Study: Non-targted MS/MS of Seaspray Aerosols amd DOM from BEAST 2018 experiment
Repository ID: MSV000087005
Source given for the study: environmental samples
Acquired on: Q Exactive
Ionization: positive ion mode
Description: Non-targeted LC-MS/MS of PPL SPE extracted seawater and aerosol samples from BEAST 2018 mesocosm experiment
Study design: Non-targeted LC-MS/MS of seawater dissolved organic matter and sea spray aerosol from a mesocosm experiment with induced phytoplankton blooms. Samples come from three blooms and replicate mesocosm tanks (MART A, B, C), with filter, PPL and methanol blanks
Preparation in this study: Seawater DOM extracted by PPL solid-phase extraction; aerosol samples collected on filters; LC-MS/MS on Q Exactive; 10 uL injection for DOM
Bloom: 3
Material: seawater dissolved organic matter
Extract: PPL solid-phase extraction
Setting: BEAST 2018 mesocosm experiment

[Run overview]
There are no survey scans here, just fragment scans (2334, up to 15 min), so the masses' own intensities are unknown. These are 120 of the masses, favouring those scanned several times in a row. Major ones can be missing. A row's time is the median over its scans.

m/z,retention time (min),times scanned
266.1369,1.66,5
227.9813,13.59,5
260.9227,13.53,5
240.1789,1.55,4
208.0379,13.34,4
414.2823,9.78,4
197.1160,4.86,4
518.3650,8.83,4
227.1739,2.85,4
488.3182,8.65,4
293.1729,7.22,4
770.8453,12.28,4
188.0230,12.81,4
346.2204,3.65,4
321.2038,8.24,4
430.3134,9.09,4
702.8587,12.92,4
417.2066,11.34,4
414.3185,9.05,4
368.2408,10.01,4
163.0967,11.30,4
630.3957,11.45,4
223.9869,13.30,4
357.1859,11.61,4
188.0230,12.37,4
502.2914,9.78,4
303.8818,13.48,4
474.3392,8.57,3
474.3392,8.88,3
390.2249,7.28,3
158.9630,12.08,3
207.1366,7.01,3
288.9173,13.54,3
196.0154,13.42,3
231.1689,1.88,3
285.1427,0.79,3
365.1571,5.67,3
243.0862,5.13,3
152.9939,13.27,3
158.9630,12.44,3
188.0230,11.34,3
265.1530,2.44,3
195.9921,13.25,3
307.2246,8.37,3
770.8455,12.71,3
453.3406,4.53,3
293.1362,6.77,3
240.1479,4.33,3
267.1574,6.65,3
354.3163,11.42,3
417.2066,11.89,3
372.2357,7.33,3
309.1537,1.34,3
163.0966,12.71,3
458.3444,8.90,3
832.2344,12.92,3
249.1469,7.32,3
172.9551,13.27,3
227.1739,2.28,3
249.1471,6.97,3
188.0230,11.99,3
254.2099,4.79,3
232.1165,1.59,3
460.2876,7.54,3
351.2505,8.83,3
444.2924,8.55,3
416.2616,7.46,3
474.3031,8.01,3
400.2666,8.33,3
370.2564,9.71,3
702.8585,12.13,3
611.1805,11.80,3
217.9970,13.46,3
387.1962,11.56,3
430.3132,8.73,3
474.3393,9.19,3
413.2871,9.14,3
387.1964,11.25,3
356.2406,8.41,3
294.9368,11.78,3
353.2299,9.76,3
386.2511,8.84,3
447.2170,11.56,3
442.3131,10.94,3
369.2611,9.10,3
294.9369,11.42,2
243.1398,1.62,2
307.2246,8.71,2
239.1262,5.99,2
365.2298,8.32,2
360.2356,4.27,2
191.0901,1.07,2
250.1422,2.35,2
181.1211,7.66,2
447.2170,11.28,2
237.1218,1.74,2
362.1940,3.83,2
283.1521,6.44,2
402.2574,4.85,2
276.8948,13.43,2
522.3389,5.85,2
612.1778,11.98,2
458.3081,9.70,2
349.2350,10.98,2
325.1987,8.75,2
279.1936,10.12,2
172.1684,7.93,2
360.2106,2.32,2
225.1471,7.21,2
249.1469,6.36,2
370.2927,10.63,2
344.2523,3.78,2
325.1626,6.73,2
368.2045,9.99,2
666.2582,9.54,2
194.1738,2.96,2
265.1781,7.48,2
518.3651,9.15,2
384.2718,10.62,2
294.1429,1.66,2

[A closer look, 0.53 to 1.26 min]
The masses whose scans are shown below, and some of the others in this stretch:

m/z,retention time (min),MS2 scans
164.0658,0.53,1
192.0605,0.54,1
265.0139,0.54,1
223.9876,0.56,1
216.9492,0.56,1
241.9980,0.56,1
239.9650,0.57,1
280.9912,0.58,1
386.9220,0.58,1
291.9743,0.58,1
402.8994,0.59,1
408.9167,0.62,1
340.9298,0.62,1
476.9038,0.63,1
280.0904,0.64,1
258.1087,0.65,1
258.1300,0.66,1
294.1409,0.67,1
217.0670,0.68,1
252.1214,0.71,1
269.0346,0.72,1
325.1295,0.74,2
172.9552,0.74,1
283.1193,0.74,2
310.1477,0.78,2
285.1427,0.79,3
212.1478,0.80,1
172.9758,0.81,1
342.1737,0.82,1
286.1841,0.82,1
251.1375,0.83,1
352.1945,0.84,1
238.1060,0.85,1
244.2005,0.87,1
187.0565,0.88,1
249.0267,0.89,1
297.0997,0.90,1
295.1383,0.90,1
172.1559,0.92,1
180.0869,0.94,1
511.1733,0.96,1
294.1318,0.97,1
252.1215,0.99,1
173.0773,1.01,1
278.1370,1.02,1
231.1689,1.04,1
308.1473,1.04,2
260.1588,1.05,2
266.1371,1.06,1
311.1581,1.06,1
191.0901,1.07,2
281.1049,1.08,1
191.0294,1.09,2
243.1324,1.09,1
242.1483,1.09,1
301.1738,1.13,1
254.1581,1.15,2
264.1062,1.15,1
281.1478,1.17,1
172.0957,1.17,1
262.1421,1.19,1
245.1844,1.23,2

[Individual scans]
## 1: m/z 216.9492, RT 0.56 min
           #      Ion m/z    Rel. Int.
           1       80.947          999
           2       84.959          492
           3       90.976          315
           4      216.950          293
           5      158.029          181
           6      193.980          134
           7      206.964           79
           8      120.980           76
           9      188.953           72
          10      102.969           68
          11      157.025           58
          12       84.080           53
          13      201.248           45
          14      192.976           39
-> Likely inorganic or metal-containing ion.

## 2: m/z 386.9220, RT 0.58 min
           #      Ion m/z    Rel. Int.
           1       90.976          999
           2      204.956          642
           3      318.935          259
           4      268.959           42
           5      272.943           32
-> Likely inorganic or metal-containing ion.

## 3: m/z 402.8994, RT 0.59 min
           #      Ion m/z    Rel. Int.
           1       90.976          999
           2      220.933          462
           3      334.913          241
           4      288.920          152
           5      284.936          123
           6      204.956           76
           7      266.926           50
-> Likely inorganic or metal-containing ion.

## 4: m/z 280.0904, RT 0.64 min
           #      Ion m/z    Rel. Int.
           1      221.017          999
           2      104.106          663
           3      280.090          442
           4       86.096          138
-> Best structure, with high confidence: Glycero-3-phosphocholine, C[N+](C)(C)CCOP(=O)([O-])OCC(O)CO (C8H20NO6P, [M+Na]+). Class: Glycerophospholipids.
Chance of each structure for C8H20NO6P [M+Na]+: Glycero-3-phosphocholine, C[N+](C)(C)CCOP(=O)([O-])OCC(O)CO: 0.98 | other: 0.02
Peak assignments: 280.090 precursor | 221.017 C5H11NaO6P+ (piece *CCOP(=O)([O-])OCC(O)CO) | 104.106 C5H14NO+ choline | 86.096 C5H12N+

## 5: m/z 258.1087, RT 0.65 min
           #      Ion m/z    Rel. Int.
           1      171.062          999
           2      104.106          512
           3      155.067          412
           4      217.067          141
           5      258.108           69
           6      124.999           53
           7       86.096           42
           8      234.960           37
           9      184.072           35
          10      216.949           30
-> Elutes with scan 4, and the two masses fit one molecule, C8H20NO6P, as [M+Na]+ there and [M+H]+ here. That would make the ion C8H21NO6P+.

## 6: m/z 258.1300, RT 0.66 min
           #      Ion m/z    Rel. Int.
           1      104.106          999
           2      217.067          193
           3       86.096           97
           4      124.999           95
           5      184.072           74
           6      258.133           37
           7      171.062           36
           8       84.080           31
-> Low-mass fragments fit 104.106 C5H14NO+, 86.096 C5H12N+. Possible markers: 104.106 (choline).

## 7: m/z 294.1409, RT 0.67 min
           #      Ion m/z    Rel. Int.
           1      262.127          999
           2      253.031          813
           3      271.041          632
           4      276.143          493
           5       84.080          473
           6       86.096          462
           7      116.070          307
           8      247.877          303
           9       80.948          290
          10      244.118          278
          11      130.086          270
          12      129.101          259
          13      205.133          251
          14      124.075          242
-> Low-mass fragments fit 130.086 C6H12NO2+, 124.075 C7H10NO+, 116.070 C5H10NO2+, 86.096 C5H12N+, 84.080 C5H10N+. Possible markers: 86.096 (leucine or isoleucine immonium), 84.080 (lysine or pipecolate immonium).

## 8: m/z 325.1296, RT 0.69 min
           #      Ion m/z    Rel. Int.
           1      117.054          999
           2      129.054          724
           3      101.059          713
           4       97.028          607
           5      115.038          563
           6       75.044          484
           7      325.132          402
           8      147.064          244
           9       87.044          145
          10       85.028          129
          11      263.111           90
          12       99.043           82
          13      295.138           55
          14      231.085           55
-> Candidate ion formulas, none certain: C13H25O7S+ 0.77. The first would be C13H24O7S as [M+H]+. Assuming C13H25O7S+: assigned product ions: 263.111 C11H19O7+, 231.085 C10H15O6+, 147.064 C6H11O4+, 129.054 C6H9O3+, 117.054 C5H9O3+, 115.038 C5H7O3+, 101.059 C5H9O2+, 99.043 C5H7O2+, 97.028 C5H5O2+, 87.044 C4H7O2+, 85.028 C4H5O2+, 75.044 C3H7O2+.

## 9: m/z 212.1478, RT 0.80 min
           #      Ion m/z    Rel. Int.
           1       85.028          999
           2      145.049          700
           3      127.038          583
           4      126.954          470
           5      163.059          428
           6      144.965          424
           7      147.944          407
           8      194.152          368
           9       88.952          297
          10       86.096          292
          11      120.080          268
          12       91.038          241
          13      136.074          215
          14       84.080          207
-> Low-mass fragments fit 86.096 C5H12N+, 84.080 C5H10N+. Possible markers: 86.096 (leucine or isoleucine immonium), 84.080 (lysine or pipecolate immonium).

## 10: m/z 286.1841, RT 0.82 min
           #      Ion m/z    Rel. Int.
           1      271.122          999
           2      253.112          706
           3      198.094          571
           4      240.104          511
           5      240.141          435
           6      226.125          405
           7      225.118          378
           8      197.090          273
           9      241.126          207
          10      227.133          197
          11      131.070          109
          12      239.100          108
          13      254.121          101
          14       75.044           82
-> Precursor loses C2H7N to 241.126. Low-mass fragments fit 75.044 C3H7O2+.

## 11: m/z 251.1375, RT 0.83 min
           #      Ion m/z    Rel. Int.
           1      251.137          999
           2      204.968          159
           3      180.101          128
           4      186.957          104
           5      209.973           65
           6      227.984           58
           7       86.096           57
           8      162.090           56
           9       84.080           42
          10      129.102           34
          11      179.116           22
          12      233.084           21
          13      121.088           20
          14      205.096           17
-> Precursor loses C2H6O to 205.096. Low-mass fragments fit 129.102 C6H13N2O+, 86.096 C5H12N+, 84.080 C5H10N+. Possible markers: 86.096 (leucine or isoleucine immonium), 84.080 (lysine or pipecolate immonium).

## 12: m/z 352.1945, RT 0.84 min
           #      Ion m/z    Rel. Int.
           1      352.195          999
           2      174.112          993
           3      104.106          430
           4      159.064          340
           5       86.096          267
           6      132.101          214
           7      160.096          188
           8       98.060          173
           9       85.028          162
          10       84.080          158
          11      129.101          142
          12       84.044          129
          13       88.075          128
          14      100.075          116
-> Ion formula C15H30NO8+; adduct and structure open.
Peak assignments: 352.195 precursor | 174.112 C8H16NO3+ | 160.096 C7H14NO3+ | 159.064 C7H11O4+ | 132.101 C6H14NO2+ | 104.106 C5H14NO+ | 100.075 C5H10NO+ | 98.060 C5H8NO+ | 88.075 C4H10NO+ | 86.096 C5H12N+ | 85.028 C4H5O2+ | 84.080 C5H10N+ | 84.044 C4H6NO+

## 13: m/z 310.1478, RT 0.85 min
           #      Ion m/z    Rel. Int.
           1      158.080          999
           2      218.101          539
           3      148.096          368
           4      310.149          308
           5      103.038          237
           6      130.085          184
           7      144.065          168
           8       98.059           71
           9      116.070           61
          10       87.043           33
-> Likely formula C12H23NO8 ([M+H]+, ion C12H24NO8+).
Chance of each structure for C12H23NO8 [M+H]+: COC1OC(CC2(CO)NCC(O)C2O)C(O)C(O)C1O: 0.07 | COC1OC(CN2CC(O)C(O)C2CO)C(O)C(O)C1O: 0.05 | other: 0.88
Peak assignments: 310.149 precursor | 218.101 C9H16NO5+ | 158.080 C7H12NO3+ | 148.096 C6H14NO3+ | 144.065 C6H10NO3+ | 130.085 C6H12NO2+ | 116.070 C5H10NO2+ | 103.038 C4H7O3+ | 98.059 C5H8NO+

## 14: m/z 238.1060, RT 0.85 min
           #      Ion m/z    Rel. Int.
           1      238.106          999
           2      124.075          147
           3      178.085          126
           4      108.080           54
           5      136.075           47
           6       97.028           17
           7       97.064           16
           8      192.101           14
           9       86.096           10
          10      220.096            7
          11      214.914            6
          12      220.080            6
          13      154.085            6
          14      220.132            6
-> Ion formula C12H16NO4+; adduct and structure open.
Peak assignments: 238.106 precursor | 220.096 C12H14NO3+ | 192.101 C11H14NO2+ | 178.085 C10H12NO2+ | 154.085 C8H12NO2+ | 136.075 C8H10NO+ | 124.075 C7H10NO+ | 108.080 C7H10N+ | 97.064 C6H9O+ | 97.028 C5H5O2+ | 86.096 C5H12N+

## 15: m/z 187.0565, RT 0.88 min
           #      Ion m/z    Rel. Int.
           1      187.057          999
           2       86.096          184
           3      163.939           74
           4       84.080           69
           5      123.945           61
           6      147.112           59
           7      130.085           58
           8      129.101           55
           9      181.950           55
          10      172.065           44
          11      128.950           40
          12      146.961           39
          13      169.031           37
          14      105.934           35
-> Unassigned.

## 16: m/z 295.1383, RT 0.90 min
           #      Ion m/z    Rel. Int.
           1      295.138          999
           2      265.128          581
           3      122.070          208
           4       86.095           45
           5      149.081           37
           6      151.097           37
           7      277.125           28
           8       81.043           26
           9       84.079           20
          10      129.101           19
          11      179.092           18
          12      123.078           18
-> Best ion formula, uncertain: C13H19N4O4+.
Peak assignments: 295.138 precursor | 265.128 C12H17N4O3+ | 151.097 C7H11N4+ | 149.081 C7H9N4+ | 122.070 C6H8N3+ | 81.043 C4H5N2+

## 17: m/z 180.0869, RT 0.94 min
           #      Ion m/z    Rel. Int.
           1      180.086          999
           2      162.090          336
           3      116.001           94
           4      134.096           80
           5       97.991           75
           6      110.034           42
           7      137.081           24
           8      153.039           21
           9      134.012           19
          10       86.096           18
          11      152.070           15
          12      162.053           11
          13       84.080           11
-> Best ion formula, uncertain: C7H10N5O+. The call may need more than this one scan.

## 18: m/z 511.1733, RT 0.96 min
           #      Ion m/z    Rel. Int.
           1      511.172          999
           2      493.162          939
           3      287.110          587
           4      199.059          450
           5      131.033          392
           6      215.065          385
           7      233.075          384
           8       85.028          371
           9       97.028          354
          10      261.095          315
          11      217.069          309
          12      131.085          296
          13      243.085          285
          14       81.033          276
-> Level 4: C19H30N2O14 | [M+H]+.
Peak assignments: 511.172 precursor | 493.162 C19H29N2O13+ | 287.110 C13H19O7+ | 261.095 C11H17O7+ | 243.085 C11H15O6+ | 233.075 C8H13N2O6+ | 217.069 C9H13O6+ | 215.065 C8H11N2O5+ | 199.059 C9H11O5+ | 131.085 C10H11+ | 131.033 C5H7O4+ | 97.028 C5H5O2+ | 85.028 C4H5O2+ | 81.033 C5H5O+

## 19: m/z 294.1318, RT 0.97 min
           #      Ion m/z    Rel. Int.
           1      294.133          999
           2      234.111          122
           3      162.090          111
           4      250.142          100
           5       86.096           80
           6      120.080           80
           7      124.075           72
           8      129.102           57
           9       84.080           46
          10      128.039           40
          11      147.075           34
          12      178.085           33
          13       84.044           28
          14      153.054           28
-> Ion formula C15H20NO5+; adduct and structure open.
Peak assignments: 294.133 precursor | 250.142 C14H20NO3+ | 234.111 C13H16NO3+ | 178.085 C10H12NO2+ | 162.090 C10H12NO+ | 153.054 C8H9O3+ | 124.075 C7H10NO+ | 120.080 C8H10N+ | 86.096 C5H12N+ | 84.080 C5H10N+ | 84.044 C4H6NO+

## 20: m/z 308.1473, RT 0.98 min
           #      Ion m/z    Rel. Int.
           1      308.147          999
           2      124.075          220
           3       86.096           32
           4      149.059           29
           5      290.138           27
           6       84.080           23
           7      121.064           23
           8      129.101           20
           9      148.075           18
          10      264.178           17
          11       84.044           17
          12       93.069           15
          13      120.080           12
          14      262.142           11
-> Ion formula C16H22NO5+; adduct and structure open.
Peak assignments: 308.147 precursor | 262.142 C15H20NO3+ | 149.059 C9H9O2+ | 148.075 C9H10NO+ | 124.075 C7H10NO+ | 121.064 C8H9O+ | 120.080 C8H10N+ | 93.069 C7H9+ | 86.096 C5H12N+ | 84.080 C5H10N+ | 84.044 C4H6NO+

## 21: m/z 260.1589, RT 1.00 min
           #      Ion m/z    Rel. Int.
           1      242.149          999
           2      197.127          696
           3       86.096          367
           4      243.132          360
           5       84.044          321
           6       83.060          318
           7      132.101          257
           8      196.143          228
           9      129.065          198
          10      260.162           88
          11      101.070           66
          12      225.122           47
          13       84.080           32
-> Likely formula C11H21N3O4 ([M+H]+, ion C11H22N3O4+). Class: Carboxylic acids and derivatives.
Chance of each structure for C11H21N3O4 [M+H]+: Gln-Ile, CCC(C)C(NC(=O)C(N)CCC(N)=O)C(=O)O: 0.10 | Gln-Leu, CC(C)CC(NC(=O)C(N)CCC(N)=O)C(=O)O: 0.06 | other: 0.84
Peak assignments: 243.132 C11H19N2O4+ | 242.149 C11H20N3O3+ | 225.122 C11H17N2O3+ | 197.127 C10H17N2O2+ | 196.143 C10H18N3O+ | 132.101 C6H14NO2+ | 129.065 C5H9N2O2+ | 101.070 C4H9N2O+ | 86.096 C5H12N+ | 84.044 C4H6NO+ | 83.060 C4H7N2+

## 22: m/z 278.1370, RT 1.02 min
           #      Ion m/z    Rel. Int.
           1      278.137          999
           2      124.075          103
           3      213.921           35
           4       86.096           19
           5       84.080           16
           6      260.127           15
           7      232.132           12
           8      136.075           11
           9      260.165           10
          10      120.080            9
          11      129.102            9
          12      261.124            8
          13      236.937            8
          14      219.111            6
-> Ion formula C15H20NO4+; adduct and structure open.
Peak assignments: 278.137 precursor | 260.127 C15H18NO3+ | 232.132 C14H18NO2+ | 136.075 C8H10NO+ | 124.075 C7H10NO+ | 120.080 C8H10N+ | 86.096 C5H12N+ | 84.080 C5H10N+

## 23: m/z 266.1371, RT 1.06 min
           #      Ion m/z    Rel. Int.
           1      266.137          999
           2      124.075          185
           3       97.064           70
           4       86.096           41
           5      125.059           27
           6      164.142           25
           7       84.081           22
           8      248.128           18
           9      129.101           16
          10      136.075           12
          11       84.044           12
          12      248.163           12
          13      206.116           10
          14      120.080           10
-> Ion formula C14H20NO4+; adduct and structure open.
Peak assignments: 266.137 precursor | 206.116 C12H16NO2+ | 164.142 C11H18N+ | 136.075 C8H10NO+ | 125.059 C7H9O2+ | 124.075 C7H10NO+ | 120.080 C8H10N+ | 97.064 C6H9O+ | 86.096 C5H12N+ | 84.081 C5H10N+ | 84.044 C4H6NO+

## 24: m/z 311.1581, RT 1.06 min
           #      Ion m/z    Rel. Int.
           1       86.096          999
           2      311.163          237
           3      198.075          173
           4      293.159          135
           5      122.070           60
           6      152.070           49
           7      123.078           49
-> Likely formula C15H22N2O5 ([M+H]+, ion C15H23N2O5+).
Chance of each structure for C15H22N2O5 [M+H]+: CC(C)CC(N)C(=O)NC(Cc1ccc(O)c(O)c1)C(=O)O: 0.12 | CCC(C)C(N)C(=O)NC(Cc1ccc(O)c(O)c1)C(=O)O (in silico): 0.05 | other: 0.83
Peak assignments: 198.075 C9H12NO4+ | 152.070 C8H10NO2+ | 86.096 C5H12N+

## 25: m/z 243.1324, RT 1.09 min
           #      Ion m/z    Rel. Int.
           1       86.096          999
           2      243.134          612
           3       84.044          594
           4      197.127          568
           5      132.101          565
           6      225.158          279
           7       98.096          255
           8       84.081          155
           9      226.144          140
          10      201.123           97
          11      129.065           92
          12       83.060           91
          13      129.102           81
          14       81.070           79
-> Comes out with scan 21, and together they fit one molecule, C11H21N3O4, as [M+H]+ there and [M+H-NH3]+ here. So this ion is probably C11H19N2O4+.
Peak assignments: 243.134 precursor | 197.127 C10H17N2O2+ | 132.101 C6H14NO2+ | 129.102 C6H13N2O+ | 129.065 C5H9N2O2+ | 98.096 C6H12N+ | 86.096 C5H12N+ | 84.081 C5H10N+ | 84.044 C4H6NO+ | 83.060 C4H7N2+ | 81.070 C6H9+

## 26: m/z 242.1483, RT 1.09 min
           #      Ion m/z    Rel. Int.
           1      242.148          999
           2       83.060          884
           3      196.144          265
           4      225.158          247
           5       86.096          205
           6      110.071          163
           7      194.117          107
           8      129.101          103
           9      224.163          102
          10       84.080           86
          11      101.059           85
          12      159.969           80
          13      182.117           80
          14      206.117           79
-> Appears at about the same time as scan 21, and together they fit one molecule, C11H21N3O4, as [M+H]+ there and [M+H-H2O]+ here. So this ion is probably C11H20N3O3+.
Peak assignments: 242.148 precursor | 196.144 C10H18N3O+ | 182.117 C10H16NO2+ | 129.101 C6H13N2O+ | 110.071 C5H8N3+ | 101.059 C5H9O2+ | 86.096 C5H12N+ | 84.080 C5H10N+ | 83.060 C4H7N2+

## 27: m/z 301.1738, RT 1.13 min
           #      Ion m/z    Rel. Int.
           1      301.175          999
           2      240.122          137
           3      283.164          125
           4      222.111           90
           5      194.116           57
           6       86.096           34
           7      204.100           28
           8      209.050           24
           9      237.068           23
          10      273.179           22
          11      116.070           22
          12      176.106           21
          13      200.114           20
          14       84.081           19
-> Ion formula C14H25N2O5+; adduct and structure open.
Peak assignments: 301.175 precursor | 283.164 C14H23N2O4+ | 273.179 C13H25N2O4+ | 240.122 C12H18NO4+ | 222.111 C12H16NO3+ | 204.100 C12H14NO2+ | 194.116 C11H16NO2+ | 176.106 C11H14NO+ | 116.070 C5H10NO2+ | 86.096 C5H12N+ | 84.081 C5H10N+

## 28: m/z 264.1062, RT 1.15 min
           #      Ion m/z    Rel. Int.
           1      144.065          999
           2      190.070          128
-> Likely formula C10H17NO7 ([M+H]+, ion C10H18NO7+).
Chance of each structure for C10H17NO7 [M+H]+: CC(O)C(NC(CCCC(=O)O)C(=O)O)C(=O)O: 0.10 | 2-acetamido-5-(2,3-dihydroxypropoxy)-5-oxopentanoic acid, CC(=O)NC(CCC(=O)OCC(O)CO)C(=O)O: 0.08 | other: 0.82
Peak assignments: 190.070 C7H12NO5+ | 144.065 C6H10NO3+

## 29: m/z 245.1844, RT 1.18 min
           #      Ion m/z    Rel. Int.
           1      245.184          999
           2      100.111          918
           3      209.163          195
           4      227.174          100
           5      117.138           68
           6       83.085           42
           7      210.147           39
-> Likely formula C12H24N2O3 ([M+H]+, ion C12H25N2O3+).
Chance of each structure for C12H24N2O3 [M+H]+: 6-(6-aminohexylamino)-6-oxohexanoic acid, NCCCCCCNC(=O)CCCCC(=O)O (in silico): 0.22 | other: 0.78
Peak assignments: 245.184 precursor | 227.174 C12H23N2O2+ | 210.147 C12H20NO2+ | 209.163 C12H21N2O+ | 117.138 C6H17N2+ | 100.111 C6H14N+ | 83.085 C6H11+

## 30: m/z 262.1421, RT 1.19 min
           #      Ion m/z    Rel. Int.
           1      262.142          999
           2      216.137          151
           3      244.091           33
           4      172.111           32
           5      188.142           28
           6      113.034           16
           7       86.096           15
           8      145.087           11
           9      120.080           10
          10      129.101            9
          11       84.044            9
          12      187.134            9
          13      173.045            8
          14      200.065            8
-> Likely formula C15H19NO3 ([M+H]+, ion C15H20NO3+).
Peak assignments: 262.142 precursor | 216.137 C14H18NO+ | 188.142 C13H18N+ | 172.111 C12H14N+ | 120.080 C8H10N+ | 86.096 C5H12N+ | 84.044 C4H6NO+

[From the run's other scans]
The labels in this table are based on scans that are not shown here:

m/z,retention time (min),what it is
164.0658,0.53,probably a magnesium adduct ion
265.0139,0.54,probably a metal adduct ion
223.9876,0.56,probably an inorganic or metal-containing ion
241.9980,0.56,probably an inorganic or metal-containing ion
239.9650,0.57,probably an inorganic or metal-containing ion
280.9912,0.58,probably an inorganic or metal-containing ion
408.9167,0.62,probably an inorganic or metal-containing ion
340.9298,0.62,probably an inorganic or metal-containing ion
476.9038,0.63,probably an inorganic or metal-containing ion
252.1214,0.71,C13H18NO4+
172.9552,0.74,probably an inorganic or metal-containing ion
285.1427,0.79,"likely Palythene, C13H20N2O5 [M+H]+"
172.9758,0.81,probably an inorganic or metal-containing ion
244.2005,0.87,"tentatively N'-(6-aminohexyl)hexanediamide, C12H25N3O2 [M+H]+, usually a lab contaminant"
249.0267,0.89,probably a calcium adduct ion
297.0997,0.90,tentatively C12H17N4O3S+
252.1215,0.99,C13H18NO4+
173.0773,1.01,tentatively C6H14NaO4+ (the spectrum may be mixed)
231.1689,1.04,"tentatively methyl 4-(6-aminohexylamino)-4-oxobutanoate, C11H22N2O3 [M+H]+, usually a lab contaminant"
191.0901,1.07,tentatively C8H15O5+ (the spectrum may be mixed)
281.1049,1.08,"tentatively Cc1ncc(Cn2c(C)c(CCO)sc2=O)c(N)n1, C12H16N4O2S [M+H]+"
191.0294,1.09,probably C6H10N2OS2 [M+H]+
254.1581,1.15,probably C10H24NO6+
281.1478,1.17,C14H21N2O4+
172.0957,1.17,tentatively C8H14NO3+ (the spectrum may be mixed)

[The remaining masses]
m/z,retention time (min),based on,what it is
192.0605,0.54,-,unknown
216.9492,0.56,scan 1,probably an inorganic or metal-containing ion
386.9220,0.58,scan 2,probably an inorganic or metal-containing ion
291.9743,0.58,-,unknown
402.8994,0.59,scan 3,probably an inorganic or metal-containing ion
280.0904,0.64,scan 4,"Glycero-3-phosphocholine, C8H20NO6P [M+Na]+"
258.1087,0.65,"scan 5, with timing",probably [M+H]+ of the molecule that gives 280.0904 (Glycero-3-phosphocholine)
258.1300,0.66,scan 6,unknown
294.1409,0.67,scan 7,unknown
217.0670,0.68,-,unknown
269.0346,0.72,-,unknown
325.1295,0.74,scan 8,unknown
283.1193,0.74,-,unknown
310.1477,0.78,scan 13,probably C12H23NO8 [M+H]+
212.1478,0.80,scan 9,unknown
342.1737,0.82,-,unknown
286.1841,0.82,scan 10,unknown
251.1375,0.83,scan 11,unknown
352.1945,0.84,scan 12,C15H30NO8+
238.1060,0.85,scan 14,C12H16NO4+
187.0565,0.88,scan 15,unknown
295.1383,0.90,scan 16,tentatively C13H19N4O4+
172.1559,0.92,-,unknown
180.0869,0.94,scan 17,tentatively C7H10N5O+
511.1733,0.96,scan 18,probably C19H30N2O14 [M+H]+
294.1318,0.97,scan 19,C15H20NO5+
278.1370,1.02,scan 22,C15H20NO4+
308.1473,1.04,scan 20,C16H22NO5+
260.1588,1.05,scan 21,probably C11H21N3O4 [M+H]+
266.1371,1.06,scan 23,C14H20NO4+
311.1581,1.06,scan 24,probably C15H22N2O5 [M+H]+
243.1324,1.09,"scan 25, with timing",probably [M+H-NH3]+ of the molecule that gives 260.1588 (C11H21N3O4)
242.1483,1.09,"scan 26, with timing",probably [M+H-H2O]+ of the molecule that gives 260.1588 (C11H21N3O4)
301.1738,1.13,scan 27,C14H25N2O5+
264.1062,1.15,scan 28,probably C10H17NO7 [M+H]+
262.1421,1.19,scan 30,probably C15H19NO3 [M+H]+
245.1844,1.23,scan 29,probably C12H24N2O3 [M+H]+

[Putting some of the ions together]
- At 0.64 min, 2 masses probably come from one molecule, Glycero-3-phosphocholine (C8H20NO6P): 280.0904 [M+Na]+ and 258.1087 [M+H]+.
- At 1.05 min, 3 masses probably come from one molecule, C11H21N3O4: 260.1588 [M+H]+, 242.1483 [M+H-H2O]+ and 243.1324 [M+H-NH3]+.